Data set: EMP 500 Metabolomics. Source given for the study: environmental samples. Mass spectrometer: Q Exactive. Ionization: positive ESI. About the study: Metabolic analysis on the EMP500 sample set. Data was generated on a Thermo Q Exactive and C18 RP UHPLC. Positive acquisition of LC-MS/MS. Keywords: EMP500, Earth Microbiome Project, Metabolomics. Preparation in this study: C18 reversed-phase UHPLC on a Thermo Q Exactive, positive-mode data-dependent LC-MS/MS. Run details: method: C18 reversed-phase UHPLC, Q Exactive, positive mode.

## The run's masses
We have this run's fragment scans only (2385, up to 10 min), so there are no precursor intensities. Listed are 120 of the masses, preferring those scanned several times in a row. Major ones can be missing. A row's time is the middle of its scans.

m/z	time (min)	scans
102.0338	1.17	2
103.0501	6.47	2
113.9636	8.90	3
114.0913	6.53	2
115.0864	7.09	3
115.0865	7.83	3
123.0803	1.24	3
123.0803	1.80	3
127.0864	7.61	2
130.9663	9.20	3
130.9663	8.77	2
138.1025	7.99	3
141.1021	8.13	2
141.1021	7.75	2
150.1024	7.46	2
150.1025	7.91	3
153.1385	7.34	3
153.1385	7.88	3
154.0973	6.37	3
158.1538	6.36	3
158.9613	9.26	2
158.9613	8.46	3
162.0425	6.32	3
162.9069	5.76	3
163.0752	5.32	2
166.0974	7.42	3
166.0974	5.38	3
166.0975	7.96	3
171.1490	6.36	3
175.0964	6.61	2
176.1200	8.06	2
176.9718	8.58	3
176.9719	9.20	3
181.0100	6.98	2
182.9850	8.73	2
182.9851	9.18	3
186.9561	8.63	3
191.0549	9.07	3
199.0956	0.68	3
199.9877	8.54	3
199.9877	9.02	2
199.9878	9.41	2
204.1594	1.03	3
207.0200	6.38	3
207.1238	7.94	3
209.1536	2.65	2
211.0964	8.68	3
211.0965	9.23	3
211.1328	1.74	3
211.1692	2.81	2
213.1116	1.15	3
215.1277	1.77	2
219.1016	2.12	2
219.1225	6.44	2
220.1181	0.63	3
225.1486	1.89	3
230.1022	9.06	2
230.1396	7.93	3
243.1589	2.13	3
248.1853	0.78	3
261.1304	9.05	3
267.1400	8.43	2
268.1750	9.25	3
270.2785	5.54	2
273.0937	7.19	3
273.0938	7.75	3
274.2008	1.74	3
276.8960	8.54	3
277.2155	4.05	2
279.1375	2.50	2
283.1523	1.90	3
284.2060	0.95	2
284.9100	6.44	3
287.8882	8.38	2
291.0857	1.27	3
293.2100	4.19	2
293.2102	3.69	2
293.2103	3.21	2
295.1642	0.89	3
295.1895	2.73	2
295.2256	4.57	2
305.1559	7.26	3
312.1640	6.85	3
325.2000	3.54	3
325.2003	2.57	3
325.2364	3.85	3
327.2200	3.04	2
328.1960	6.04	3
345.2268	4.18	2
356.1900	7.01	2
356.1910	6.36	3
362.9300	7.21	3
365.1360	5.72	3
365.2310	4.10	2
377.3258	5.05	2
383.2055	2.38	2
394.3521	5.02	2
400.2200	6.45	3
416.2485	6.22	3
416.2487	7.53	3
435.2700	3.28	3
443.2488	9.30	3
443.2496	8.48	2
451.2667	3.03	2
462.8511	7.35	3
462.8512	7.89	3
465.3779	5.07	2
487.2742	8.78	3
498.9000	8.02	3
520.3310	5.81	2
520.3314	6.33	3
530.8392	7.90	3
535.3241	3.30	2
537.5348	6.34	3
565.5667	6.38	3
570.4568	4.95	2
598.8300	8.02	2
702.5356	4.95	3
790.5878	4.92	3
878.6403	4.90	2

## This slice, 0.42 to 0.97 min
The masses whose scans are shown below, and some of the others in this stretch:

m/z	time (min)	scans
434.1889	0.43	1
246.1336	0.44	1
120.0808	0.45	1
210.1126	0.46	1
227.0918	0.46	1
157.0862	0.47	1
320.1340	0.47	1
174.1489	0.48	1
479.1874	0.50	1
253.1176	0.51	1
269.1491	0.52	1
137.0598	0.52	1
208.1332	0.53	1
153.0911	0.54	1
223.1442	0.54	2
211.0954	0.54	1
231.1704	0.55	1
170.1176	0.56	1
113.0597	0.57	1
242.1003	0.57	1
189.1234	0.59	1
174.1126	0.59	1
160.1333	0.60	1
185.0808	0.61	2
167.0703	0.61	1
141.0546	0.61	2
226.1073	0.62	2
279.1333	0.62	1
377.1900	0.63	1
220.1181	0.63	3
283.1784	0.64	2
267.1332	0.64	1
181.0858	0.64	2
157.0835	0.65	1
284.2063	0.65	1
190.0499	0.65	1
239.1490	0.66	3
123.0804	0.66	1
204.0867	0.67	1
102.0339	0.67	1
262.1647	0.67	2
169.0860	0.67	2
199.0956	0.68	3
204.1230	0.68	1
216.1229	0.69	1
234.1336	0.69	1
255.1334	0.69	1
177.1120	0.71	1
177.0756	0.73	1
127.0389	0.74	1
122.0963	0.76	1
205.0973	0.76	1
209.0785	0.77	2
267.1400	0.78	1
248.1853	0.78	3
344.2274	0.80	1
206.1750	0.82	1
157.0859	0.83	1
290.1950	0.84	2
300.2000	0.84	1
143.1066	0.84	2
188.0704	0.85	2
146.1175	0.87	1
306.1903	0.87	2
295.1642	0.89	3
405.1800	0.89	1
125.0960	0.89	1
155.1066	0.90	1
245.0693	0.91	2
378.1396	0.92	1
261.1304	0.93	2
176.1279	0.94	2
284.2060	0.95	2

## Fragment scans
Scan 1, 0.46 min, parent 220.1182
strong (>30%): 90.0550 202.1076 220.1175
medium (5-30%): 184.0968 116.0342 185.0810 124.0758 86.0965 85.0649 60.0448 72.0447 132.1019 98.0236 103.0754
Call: Composition C9H18NO5+; not identified further.
Assigned peaks:
  220.1175 C9H18NO5+ (precursor)
  202.1076 C9H16NO4+ loss of H2O
  185.0810 C9H13O4+ loss of H2O + NH3
  184.0968 C9H14NO3+ loss of 2 H2O
  132.1019 C6H14NO2+ loss of C3H4O3
  124.0758 C7H10NO+
  116.0342 C4H6NO3+ loss of C5H12O2
  103.0754 C5H11O2+ loss of C4H7NO3
  98.0236 C4H4NO2+
  90.0550 C3H8NO2+ loss of C6H10O3
  86.0965 C5H12N+ loss of C4H6O5
  85.0649 C5H9O+ loss of C4H9NO4
  72.0447 C3H6NO+ loss of C6H12O4
  60.0448 C2H6NO+ loss of C7H12O4

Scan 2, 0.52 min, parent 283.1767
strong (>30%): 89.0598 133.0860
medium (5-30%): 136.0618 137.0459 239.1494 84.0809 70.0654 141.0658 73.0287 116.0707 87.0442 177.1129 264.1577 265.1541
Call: By mass alone: 141.0658 C6H9N2O2+, 116.0707 C5H10NO2+, 89.0598 C4H9O2+, 84.0809 C5H10N+, 73.0287 C3H5O2+, 70.0654 C4H8N+. Possible markers: 89.0598 (polyethylene glycol unit). Candidate ion formulas, none certain: C13H23N4O3+, score 0.24.

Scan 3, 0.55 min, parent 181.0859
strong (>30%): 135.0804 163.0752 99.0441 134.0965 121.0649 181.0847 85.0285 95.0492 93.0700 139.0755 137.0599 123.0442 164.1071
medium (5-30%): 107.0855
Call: Precursor ion composition C10H13O3+; no structure assigned.
Assigned peaks:
  181.0847 C10H13O3+ (precursor)
  163.0752 C10H11O2+ loss of H2O
  139.0755 C8H11O2+ loss of C2H2O
  137.0599 C8H9O2+ loss of C2H4O
  135.0804 C9H11O+ loss of CH2O2
  123.0442 C7H7O2+ loss of C3H6O
  121.0649 C8H9O+ loss of C2H4O2
  107.0855 C8H11+ loss of C2H2O3
  99.0441 C5H7O2+ loss of C5H6O
  95.0492 C6H7O+ loss of C4H6O2
  93.0700 C7H9+ loss of C3H4O3
  85.0285 C4H5O2+ loss of C6H8O

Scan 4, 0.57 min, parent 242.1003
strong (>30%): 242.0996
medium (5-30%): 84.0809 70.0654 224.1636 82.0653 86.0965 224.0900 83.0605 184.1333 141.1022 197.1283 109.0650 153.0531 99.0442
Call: Tentatively pantothenic acid, CC(C)(CO)C(O)C(=O)NCCC(=O)O (C9H17NO5, [M+Na]+). A better scan would help confirm this.
Ranked candidates for C9H17NO5 [M+Na]+:
  pantothenic acid, CC(C)(CO)C(O)C(=O)NCCC(=O)O 0.67
  other 0.33
Assigned peaks:
  242.0996 C9H17NNaO5+ (precursor)
  224.0900 C9H15NNaO4+ loss of H2O
  153.0531 C6H10NaO3+ loss of C3H7NO2
  109.0650 C7H9O+
  99.0442 C5H7O2+ loss of C4H10NNaO3
  86.0965 C5H12N+ loss of C4H5NaO5
  84.0809 C5H10N+ loss of C4H7NaO5
  82.0653 C5H8N+ loss of C4H9NaO5
  70.0654 C4H8N+ loss of C5H9NaO5

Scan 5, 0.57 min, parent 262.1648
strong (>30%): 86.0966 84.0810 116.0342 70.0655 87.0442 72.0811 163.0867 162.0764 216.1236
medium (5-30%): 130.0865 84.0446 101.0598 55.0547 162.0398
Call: Tentative composition C12H24NO5+.
Assigned peaks:
  216.1236 C10H18NO4+ loss of C2H6O
  162.0764 C6H12NO4+ loss of C6H12O
  162.0398 C5H8NO5+ loss of C7H16
  130.0865 C6H12NO2+ loss of C6H12O3
  116.0342 C4H6NO3+ loss of C8H18O2
  101.0598 C5H9O2+ loss of C7H15NO3
  87.0442 C4H7O2+ loss of C8H17NO3
  86.0966 C5H12N+ loss of C7H12O5
  84.0810 C5H10N+ loss of C7H14O5
  84.0446 C4H6NO+ loss of C8H18O4
  72.0811 C4H10N+ loss of C8H14O5
  70.0655 C4H8N+ loss of C8H16O5
  55.0547 C4H7+

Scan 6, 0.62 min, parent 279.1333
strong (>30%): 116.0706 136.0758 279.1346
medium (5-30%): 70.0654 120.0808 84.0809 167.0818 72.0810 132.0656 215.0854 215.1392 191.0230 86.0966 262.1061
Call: C14H18N2O4, [M+H]+: tyrosyl-proline or an isomer (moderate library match). N1(C(=O)C(N)Cc2ccc(O)cc2)CCCC1C(=O)O. Compound class: Organic acids and derivatives / Carboxylic acids and derivatives.
Assigned peaks:
  279.1346 C14H19N2O4+ (precursor)
  262.1061 C14H16NO4+ loss of NH3
  136.0758 C8H10NO+ loss of C6H9NO3
  120.0808 C8H10N+ loss of C6H9NO4
  116.0706 C5H10NO2+ loss of C9H9NO2
  86.0966 C5H12N+ loss of C9H7NO4
  84.0809 C5H10N+ loss of C9H9NO4
  72.0810 C4H10N+
  70.0654 C4H8N+

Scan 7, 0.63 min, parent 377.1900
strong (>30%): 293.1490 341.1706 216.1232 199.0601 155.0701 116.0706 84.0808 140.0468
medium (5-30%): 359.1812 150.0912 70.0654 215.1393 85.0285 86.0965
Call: C16H29N2O8+; most likely C16H28N2O8 as [M+H]+. No structure assigned. Class: Carboxylic acids and derivatives.
Ranked candidates for C16H28N2O8 [M+H]+:
  CC(C)C(NCC(=O)C(O)C(O)C(O)CO)C(=O)N1CCCC1C(=O)O (in silico) 0.09
  CC(C)C(NCC1(O)OC(CO)C(O)C1O)C(=O)N1CCCC1C(=O)O (in silico) 0.05
  other 0.86
Assigned peaks:
  359.1812 C16H27N2O7+ loss of H2O
  341.1706 C16H25N2O6+ loss of 2 H2O
  293.1490 C15H21N2O4+
  216.1232 C10H18NO4+ loss of C6H11NO4
  215.1393 C10H19N2O3+ loss of C6H10O5
  199.0601 C9H11O5+ loss of C7H18N2O3
  155.0701 C8H11O3+
  150.0912 C9H12NO+
  140.0468 C7H8O3+•
  116.0706 C5H10NO2+
  86.0965 C5H12N+
  85.0285 C4H5O2+
  84.0808 C5H10N+
  70.0654 C4H8N+

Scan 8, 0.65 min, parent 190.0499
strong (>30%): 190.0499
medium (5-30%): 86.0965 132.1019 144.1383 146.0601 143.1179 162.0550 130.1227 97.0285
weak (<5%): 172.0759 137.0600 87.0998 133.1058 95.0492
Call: Tentative composition C10H8NO3+.

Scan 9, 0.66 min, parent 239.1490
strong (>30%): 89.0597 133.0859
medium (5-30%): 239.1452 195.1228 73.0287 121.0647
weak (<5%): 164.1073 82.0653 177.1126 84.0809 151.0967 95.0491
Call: Composition C10H23O6+; not identified further. Class: Organooxygen compounds. May be an in-source fragment.
Assigned peaks:
  195.1228 C8H19O5+ loss of C2H4O
  133.0859 C6H13O3+ loss of C4H10O3
  121.0647 C8H9O+
  89.0597 C4H9O2+ loss of C6H14O4
  73.0287 C3H5O2+

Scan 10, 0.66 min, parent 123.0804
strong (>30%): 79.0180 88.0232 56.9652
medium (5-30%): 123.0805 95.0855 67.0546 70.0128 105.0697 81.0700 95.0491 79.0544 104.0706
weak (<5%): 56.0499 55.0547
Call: C8H11O+; most likely C8H10O as [M+H]+. No structure assigned.
Assigned peaks:
  123.0805 C8H11O+ (precursor)
  105.0697 C8H9+ loss of H2O
  95.0855 C7H11+ loss of CO
  95.0491 C6H7O+ loss of C2H4
  81.0700 C6H9+ loss of C2H2O
  79.0544 C6H7+ loss of C2H4O
  79.0180 C5H3O+ loss of C3H8
  67.0546 C5H7+ loss of C3H4O

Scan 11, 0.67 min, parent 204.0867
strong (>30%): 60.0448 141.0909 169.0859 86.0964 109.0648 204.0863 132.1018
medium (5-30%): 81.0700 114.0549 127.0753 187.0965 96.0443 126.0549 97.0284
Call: Composition C8H14NO5+; not identified further.
Assigned peaks:
  204.0863 C8H14NO5+ (precursor)
  132.1018 C6H14NO2+ loss of C2O3
  127.0753 C7H11O2+ loss of CH3NO3
  126.0549 C6H8NO2+ loss of C2H6O3
  114.0549 C5H8NO2+ loss of C3H6O3
  109.0648 C7H9O+ loss of CH5NO4
  97.0284 C5H5O2+ loss of C3H9NO3
  96.0443 C5H6NO+ loss of C3H8O4
  86.0964 C5H12N+ loss of C3H2O5
  81.0700 C6H9+ loss of C2H5NO5
  60.0448 C2H6NO+ loss of C6H8O4

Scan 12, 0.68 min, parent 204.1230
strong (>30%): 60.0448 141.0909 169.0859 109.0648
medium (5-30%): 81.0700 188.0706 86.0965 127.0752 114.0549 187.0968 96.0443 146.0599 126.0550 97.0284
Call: Composition C9H18NO4+; not identified further.
Assigned peaks:
  187.0968 C9H15O4+ loss of NH3
  169.0859 C9H13O3+ loss of H2O + NH3
  141.0909 C8H13O2+ loss of CH5NO2
  127.0752 C7H11O2+ loss of C2H7NO2
  109.0648 C7H9O+
  97.0284 C5H5O2+
  81.0700 C6H9+ loss of C3H9NO4

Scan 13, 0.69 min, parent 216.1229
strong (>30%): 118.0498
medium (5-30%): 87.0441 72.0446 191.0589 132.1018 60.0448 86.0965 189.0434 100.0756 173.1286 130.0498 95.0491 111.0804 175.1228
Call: C10H18NO4+; most likely C10H17NO4 as [M+H]+. No structure assigned.
Assigned peaks:
  132.1018 C6H14NO2+ loss of C4H4O2
  130.0498 C5H8NO3+ loss of C5H10O
  118.0498 C4H8NO3+ loss of C6H10O
  111.0804 C7H11O+ loss of C3H7NO3
  100.0756 C5H10NO+ loss of C5H8O3
  95.0491 C6H7O+ loss of C4H11NO3
  87.0441 C4H7O2+ loss of C6H11NO2
  86.0965 C5H12N+ loss of C5H6O4
  72.0446 C3H6NO+ loss of C7H12O3
  60.0448 C2H6NO+ loss of C8H12O3

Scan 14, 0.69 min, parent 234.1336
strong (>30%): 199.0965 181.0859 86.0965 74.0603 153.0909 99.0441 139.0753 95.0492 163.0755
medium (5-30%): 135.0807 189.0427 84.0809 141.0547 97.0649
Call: Composition C10H20NO5+; not identified further.
Assigned peaks:
  199.0965 C10H15O4+ loss of H2O + NH3
  181.0859 C10H13O3+ loss of 2 H2O + NH3
  163.0755 C10H11O2+
  153.0909 C9H13O2+
  141.0547 C7H9O3+
  139.0753 C8H11O2+
  135.0807 C9H11O+
  99.0441 C5H7O2+ loss of C5H13NO3
  97.0649 C6H9O+ loss of C4H11NO4
  95.0492 C6H7O+

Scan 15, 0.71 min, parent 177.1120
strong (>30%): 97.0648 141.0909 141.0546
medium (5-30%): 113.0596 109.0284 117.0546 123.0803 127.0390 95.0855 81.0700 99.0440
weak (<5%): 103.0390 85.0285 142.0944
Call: C8H17O4+; most likely C8H16O4 as [M+H]+. No structure assigned.
Assigned peaks:
  141.0909 C8H13O2+ loss of 2 H2O
  123.0803 C8H11O+ loss of 3 H2O
  117.0546 C5H9O3+ loss of C3H8O
  113.0596 C6H9O2+
  103.0390 C4H7O3+ loss of C4H10O
  99.0440 C5H7O2+
  97.0648 C6H9O+
  95.0855 C7H11+
  85.0285 C4H5O2+
  81.0700 C6H9+

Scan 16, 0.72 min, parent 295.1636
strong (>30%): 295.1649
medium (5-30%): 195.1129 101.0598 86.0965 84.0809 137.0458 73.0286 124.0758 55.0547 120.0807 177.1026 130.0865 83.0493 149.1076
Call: Tentative composition C15H23N2O4+.
Assigned peaks:
  295.1649 C15H23N2O4+ (precursor)
  195.1129 C10H15N2O2+ loss of C5H8O2
  177.1026 C10H13N2O+ loss of C5H10O3
  149.1076 C9H13N2+ loss of C6H10O4
  130.0865 C6H12NO2+ loss of C9H11NO2
  124.0758 C7H10NO+ loss of C8H13NO3
  120.0807 C8H10N+ loss of C7H13NO4
  101.0598 C5H9O2+ loss of C10H14N2O2
  86.0965 C5H12N+
  84.0809 C5H10N+
  83.0493 C5H7O+
  73.0286 C3H5O2+
  55.0547 C4H7+

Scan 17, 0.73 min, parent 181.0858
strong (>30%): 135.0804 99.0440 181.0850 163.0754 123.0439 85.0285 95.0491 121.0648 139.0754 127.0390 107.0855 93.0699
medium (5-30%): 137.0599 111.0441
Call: The ion is best explained as C10H13O3+.
Assigned peaks:
  181.0850 C10H13O3+ (precursor)
  163.0754 C10H11O2+ loss of H2O
  139.0754 C8H11O2+ loss of C2H2O
  137.0599 C8H9O2+ loss of C2H4O
  135.0804 C9H11O+ loss of CH2O2
  127.0390 C6H7O3+ loss of C4H6
  123.0439 C7H7O2+ loss of C3H6O
  121.0648 C8H9O+ loss of C2H4O2
  111.0441 C6H7O2+ loss of C4H6O
  107.0855 C8H11+ loss of C2H2O3
  99.0440 C5H7O2+ loss of C5H6O
  95.0491 C6H7O+ loss of C4H6O2
  93.0699 C7H9+ loss of C3H4O3
  85.0285 C4H5O2+ loss of C6H8O

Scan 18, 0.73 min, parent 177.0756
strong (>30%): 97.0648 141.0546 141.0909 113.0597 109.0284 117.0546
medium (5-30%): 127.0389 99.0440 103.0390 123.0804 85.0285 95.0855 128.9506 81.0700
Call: C7H13O5+; most likely C7H12O5 as [M+H]+. No structure assigned.
Ranked candidates for C7H12O5 [M+H]+:
  3-Hydroxy-5-methoxy-3-methyl-5-oxopentanoic acid, COC(=O)CC(C)(O)CC(=O)O 0.32
  other 0.68
Assigned peaks:
  141.0546 C7H9O3+ loss of 2 H2O
  127.0389 C6H7O3+
  117.0546 C5H9O3+ loss of C2H4O2
  113.0597 C6H9O2+ loss of CH2O2 + H2O
  109.0284 C6H5O2+
  103.0390 C4H7O3+ loss of C3H6O2
  99.0440 C5H7O2+ loss of C2H6O3
  97.0648 C6H9O+ loss of CH4O4
  85.0285 C4H5O2+ loss of C3H8O3
  81.0700 C6H9+ loss of CH4O5

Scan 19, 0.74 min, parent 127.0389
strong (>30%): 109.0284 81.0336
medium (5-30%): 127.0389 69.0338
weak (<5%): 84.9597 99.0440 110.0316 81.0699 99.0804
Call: Composition C6H7O3+; not identified further. May be an in-source fragment.
Assigned peaks:
  127.0389 C6H7O3+ (precursor)
  109.0284 C6H5O2+ loss of H2O
  99.0440 C5H7O2+ loss of CO
  81.0336 C5H5O+ loss of CH2O2
  69.0338 C4H5O+ loss of C2H2O2

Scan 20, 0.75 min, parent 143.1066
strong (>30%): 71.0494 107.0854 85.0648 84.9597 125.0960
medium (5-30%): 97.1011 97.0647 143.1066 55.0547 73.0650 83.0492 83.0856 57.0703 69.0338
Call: C8H15O2+; most likely C8H14O2 as [M+H]+. No structure assigned.
Assigned peaks:
  143.1066 C8H15O2+ (precursor)
  125.0960 C8H13O+ loss of H2O
  107.0854 C8H11+ loss of 2 H2O
  97.1011 C7H13+ loss of CH2O2
  97.0647 C6H9O+ loss of C2H6O
  85.0648 C5H9O+ loss of C3H6O
  83.0856 C6H11+ loss of C2H4O2
  83.0492 C5H7O+ loss of C3H8O
  73.0650 C4H9O+ loss of C4H6O
  71.0494 C4H7O+ loss of C4H8O
  69.0338 C4H5O+ loss of C4H10O
  57.0703 C4H9+ loss of C4H6O2
  55.0547 C4H7+ loss of C4H8O2

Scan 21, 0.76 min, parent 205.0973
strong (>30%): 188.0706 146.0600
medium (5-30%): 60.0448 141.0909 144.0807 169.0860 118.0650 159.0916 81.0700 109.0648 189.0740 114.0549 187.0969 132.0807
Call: Tentative: Tryptophan (C11H12N2O2, [M+H]+), NC(Cc1c[nH]c2ccccc12)C(=O)O, or a close isomer. Ambiguous: O=C(O)CNCc1c[nH]c2ccccc12 fits too. (Organoheterocyclic compounds / Indoles and derivatives).
Assigned peaks:
  188.0706 C11H10NO2+ loss of NH3
  159.0916 C10H11N2+ loss of CH2O2
  146.0600 C9H8NO+ loss of C2H5NO
  144.0807 C10H10N+ loss of CH3NO2
  132.0807 C9H10N+ loss of C2H3NO2
  118.0650 C8H8N+ loss of C3H5NO2

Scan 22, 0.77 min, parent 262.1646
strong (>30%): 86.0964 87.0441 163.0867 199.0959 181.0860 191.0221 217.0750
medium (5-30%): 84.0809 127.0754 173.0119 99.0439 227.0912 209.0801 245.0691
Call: Composition C12H24NO5+; not identified further.
Assigned peaks:
  199.0959 C10H15O4+
  181.0860 C10H13O3+
  127.0754 C7H11O2+ loss of C5H13NO3
  99.0439 C5H7O2+ loss of C7H17NO3
  87.0441 C4H7O2+ loss of C8H17NO3

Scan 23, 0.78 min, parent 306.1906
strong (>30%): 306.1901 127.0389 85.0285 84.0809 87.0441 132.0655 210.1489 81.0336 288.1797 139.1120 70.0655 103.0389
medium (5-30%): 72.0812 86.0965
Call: Lipid: CAR 7:0;O2 (C14H27NO6, [M+H]+).
Assigned peaks:
  306.1901 C14H28NO6+ (precursor)
  288.1797 C14H26NO5+ loss of H2O
  210.1489 C12H20NO2+
  139.1120 C9H15O+ loss of C5H13NO5
  132.0655 C5H10NO3+ loss of C9H18O3
  127.0389 C6H7O3+
  103.0389 C4H7O3+
  87.0441 C4H7O2+
  86.0965 C5H12N+
  85.0285 C4H5O2+
  84.0809 C5H10N+
  81.0336 C5H5O+
  72.0812 C4H10N+
  70.0655 C4H8N+

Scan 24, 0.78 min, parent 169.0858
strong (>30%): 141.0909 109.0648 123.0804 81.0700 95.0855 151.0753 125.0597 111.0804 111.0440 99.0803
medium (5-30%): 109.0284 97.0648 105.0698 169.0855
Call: C9H13O3+; most likely C9H12O3 as [M+H]+. No structure assigned.
Ranked candidates for C9H12O3 [M+H]+:
  Epoxyoxophorone, CC1(C)CC(=O)C2OC2(C)C1=O 0.40
  other 0.60
Assigned peaks:
  169.0855 C9H13O3+ (precursor)
  151.0753 C9H11O2+ loss of H2O
  141.0909 C8H13O2+ loss of CO
  125.0597 C7H9O2+ loss of C2H4O
  123.0804 C8H11O+ loss of CH2O2
  111.0804 C7H11O+ loss of C2H2O2
  111.0440 C6H7O2+ loss of C3H6O
  109.0648 C7H9O+ loss of C2H4O2
  109.0284 C6H5O2+ loss of C3H8O
  105.0698 C8H9+ loss of CH2O2 + H2O
  99.0803 C6H11O+ loss of C3H2O2
  97.0648 C6H9O+ loss of C3H4O2
  95.0855 C7H11+ loss of C2H2O3
  81.0700 C6H9+ loss of C3H4O3

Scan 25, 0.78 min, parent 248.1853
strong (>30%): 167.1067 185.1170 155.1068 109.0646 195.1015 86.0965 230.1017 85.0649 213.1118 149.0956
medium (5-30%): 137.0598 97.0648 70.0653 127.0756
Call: Composition C12H26NO4+; not identified further.
Assigned peaks:
  185.1170 C10H17O3+
  167.1067 C10H15O2+
  155.1068 C9H15O2+
  149.0956 C10H13O+
  127.0756 C7H11O2+
  109.0646 C7H9O+
  97.0648 C6H9O+
  85.0649 C5H9O+ loss of C7H17NO3

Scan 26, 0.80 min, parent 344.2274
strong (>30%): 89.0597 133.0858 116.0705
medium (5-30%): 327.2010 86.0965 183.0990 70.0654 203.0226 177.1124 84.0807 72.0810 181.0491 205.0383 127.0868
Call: Composition C14H34NO8+; not identified further. Class: Organooxygen compounds.
Assigned peaks:
  327.2010 C14H31O8+ loss of NH3
  177.1124 C8H17O4+
  133.0858 C6H13O3+
  89.0597 C4H9O2+

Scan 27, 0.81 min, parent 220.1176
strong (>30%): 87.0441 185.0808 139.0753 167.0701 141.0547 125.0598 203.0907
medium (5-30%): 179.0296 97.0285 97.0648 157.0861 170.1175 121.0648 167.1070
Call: This mass peaks at the same time as that of scan 4, and together they fit one molecule, C9H17NO5, as [M+Na]+ there and [M+H]+ here. The ion is then C9H18NO5+.
Assigned peaks:
  203.0907 C9H15O5+ loss of NH3
  185.0808 C9H13O4+ loss of H2O + NH3
  167.0701 C9H11O3+ loss of 2 H2O + NH3
  157.0861 C8H13O3+ loss of CH5NO2
  141.0547 C7H9O3+
  139.0753 C8H11O2+
  125.0598 C7H9O2+
  121.0648 C8H9O+
  97.0648 C6H9O+ loss of C3H9NO4
  97.0285 C5H5O2+
  87.0441 C4H7O2+ loss of C5H11NO3

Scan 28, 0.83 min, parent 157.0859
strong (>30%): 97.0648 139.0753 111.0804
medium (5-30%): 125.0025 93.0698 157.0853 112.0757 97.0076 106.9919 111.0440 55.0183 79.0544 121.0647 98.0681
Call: Composition C8H13O3+; not identified further.
Assigned peaks:
  157.0853 C8H13O3+ (precursor)
  139.0753 C8H11O2+ loss of H2O
  121.0647 C8H9O+ loss of 2 H2O
  111.0804 C7H11O+ loss of CH2O2
  111.0440 C6H7O2+ loss of C2H6O
  97.0648 C6H9O+ loss of C2H4O2
  93.0698 C7H9+ loss of CH2O2 + H2O
  79.0544 C6H7+ loss of C2H6O3
  55.0183 C3H3O+ loss of C5H10O2

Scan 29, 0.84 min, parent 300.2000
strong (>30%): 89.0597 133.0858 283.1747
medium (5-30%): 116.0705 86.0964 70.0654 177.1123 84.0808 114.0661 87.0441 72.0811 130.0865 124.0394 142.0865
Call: Composition C12H30NO7+; not identified further. Class: Organooxygen compounds.
Assigned peaks:
  283.1747 C12H27O7+ loss of NH3
  133.0858 C6H13O3+
  89.0597 C4H9O2+
  87.0441 C4H7O2+

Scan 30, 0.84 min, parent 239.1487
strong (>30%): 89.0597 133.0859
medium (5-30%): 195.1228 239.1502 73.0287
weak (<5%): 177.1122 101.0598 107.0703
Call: Composition C10H23O6+; not identified further. Class: Organooxygen compounds. May be an in-source fragment.
Assigned peaks:
  239.1502 C10H23O6+ (precursor)
  195.1228 C8H19O5+ loss of C2H4O
  133.0859 C6H13O3+ loss of C4H10O3
  89.0597 C4H9O2+ loss of C6H14O4
  73.0287 C3H5O2+

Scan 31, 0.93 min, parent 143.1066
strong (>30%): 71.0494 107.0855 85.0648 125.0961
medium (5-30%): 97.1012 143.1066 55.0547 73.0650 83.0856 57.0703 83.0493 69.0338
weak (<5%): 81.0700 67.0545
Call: Composition C8H15O2+; not identified further.
Assigned peaks:
  143.1066 C8H15O2+ (precursor)
  125.0961 C8H13O+ loss of H2O
  107.0855 C8H11+ loss of 2 H2O
  97.1012 C7H13+ loss of CH2O2
  85.0648 C5H9O+ loss of C3H6O
  83.0856 C6H11+ loss of C2H4O2
  83.0493 C5H7O+ loss of C3H8O
  81.0700 C6H9+ loss of C2H6O2
  73.0650 C4H9O+ loss of C4H6O
  71.0494 C4H7O+ loss of C4H8O
  69.0338 C4H5O+ loss of C4H10O
  67.0545 C5H7+ loss of C3H8O2
  57.0703 C4H9+ loss of C4H6O2
  55.0547 C4H7+ loss of C4H8O2

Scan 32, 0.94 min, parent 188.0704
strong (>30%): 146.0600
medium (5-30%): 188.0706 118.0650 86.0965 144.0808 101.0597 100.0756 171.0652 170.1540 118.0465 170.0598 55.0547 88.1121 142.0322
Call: Composition C11H10NO2+; not identified further.
Assigned peaks:
  188.0706 C11H10NO2+ (precursor)
  170.0598 C11H8NO+ loss of H2O
  146.0600 C9H8NO+ loss of C2H2O
  144.0808 C10H10N+ loss of CO2
  118.0650 C8H8N+ loss of C3H2O2

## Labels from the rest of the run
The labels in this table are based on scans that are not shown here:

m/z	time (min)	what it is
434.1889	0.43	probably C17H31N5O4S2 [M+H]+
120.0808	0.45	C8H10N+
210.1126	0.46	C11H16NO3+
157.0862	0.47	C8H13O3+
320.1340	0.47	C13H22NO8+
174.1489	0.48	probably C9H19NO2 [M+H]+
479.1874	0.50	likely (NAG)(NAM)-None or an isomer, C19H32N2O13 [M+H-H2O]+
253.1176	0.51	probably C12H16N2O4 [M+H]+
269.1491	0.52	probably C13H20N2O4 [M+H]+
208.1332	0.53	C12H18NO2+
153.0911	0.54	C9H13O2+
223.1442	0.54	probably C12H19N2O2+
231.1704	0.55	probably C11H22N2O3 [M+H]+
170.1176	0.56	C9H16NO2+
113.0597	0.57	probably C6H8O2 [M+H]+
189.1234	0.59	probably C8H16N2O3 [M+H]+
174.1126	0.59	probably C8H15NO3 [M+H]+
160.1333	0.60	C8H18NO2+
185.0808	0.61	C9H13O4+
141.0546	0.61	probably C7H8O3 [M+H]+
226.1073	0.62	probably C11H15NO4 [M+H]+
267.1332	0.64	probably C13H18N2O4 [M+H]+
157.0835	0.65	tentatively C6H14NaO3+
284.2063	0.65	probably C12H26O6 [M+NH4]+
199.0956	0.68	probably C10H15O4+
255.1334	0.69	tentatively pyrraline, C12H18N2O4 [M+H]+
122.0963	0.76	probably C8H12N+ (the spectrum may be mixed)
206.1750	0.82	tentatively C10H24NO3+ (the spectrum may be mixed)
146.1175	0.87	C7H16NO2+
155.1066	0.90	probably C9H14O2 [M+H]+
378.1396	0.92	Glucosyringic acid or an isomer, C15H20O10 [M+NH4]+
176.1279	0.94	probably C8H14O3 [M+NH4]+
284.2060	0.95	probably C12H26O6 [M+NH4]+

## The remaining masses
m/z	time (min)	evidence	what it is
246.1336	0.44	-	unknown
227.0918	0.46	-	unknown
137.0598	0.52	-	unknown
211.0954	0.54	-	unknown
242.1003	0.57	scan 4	tentatively pantothenic acid, C9H17NO5 [M+Na]+
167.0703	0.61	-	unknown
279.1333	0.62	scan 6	tentatively tyrosyl-proline or an isomer, C14H18N2O4 [M+H]+
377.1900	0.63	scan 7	probably C16H28N2O8 [M+H]+
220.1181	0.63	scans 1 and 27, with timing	probably [M+H]+ of the molecule that gives 242.1003 (tentatively pantothenic acid)
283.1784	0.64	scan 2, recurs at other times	unknown (perhaps background, or a peak's tail)
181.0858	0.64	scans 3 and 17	C10H13O3+
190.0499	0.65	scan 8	tentatively C10H8NO3+
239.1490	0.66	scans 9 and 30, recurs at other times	C10H23O6+ (perhaps background, or a peak's tail)
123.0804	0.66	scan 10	probably C8H10O [M+H]+
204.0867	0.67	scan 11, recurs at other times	C8H14NO5+ (perhaps background, or a peak's tail)
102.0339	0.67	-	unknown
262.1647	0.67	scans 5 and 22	tentatively C12H24NO5+
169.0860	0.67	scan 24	probably C9H12O3 [M+H]+
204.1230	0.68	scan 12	C9H18NO4+
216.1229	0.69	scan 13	probably C10H17NO4 [M+H]+
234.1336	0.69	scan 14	C10H20NO5+
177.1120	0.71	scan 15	probably C8H16O4 [M+H]+
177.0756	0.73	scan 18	probably C7H12O5 [M+H]+
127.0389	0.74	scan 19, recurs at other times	C6H7O3+ (perhaps background, or a peak's tail)
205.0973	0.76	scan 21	tentatively Tryptophan or an isomer, C11H12N2O2 [M+H]+
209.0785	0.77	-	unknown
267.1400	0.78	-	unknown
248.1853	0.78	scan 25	C12H26NO4+
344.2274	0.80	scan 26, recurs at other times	C14H34NO8+ (perhaps background, or a peak's tail)
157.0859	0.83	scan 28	C8H13O3+
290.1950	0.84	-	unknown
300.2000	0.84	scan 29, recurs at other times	C12H30NO7+ (perhaps background, or a peak's tail)
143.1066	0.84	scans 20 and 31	probably C8H14O2 [M+H]+
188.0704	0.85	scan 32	C11H10NO2+
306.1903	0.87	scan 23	CAR 7:0;O2, C14H27NO6 [M+H]+
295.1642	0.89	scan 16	tentatively C15H23N2O4+
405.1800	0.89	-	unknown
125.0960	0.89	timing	probably [M+H-H2O]+ of the molecule that gives 143.1066 (C8H14O2)
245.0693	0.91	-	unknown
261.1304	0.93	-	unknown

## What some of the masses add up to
- At 0.57 min, 2 masses probably come from one molecule, tentatively pantothenic acid (C9H17NO5): 242.1003 [M+Na]+ and 220.1181 [M+H]+.
- At 0.84 min, 2 masses probably come from one molecule, C8H14O2: 143.1066 [M+H]+ and 125.0960 [M+H-H2O]+.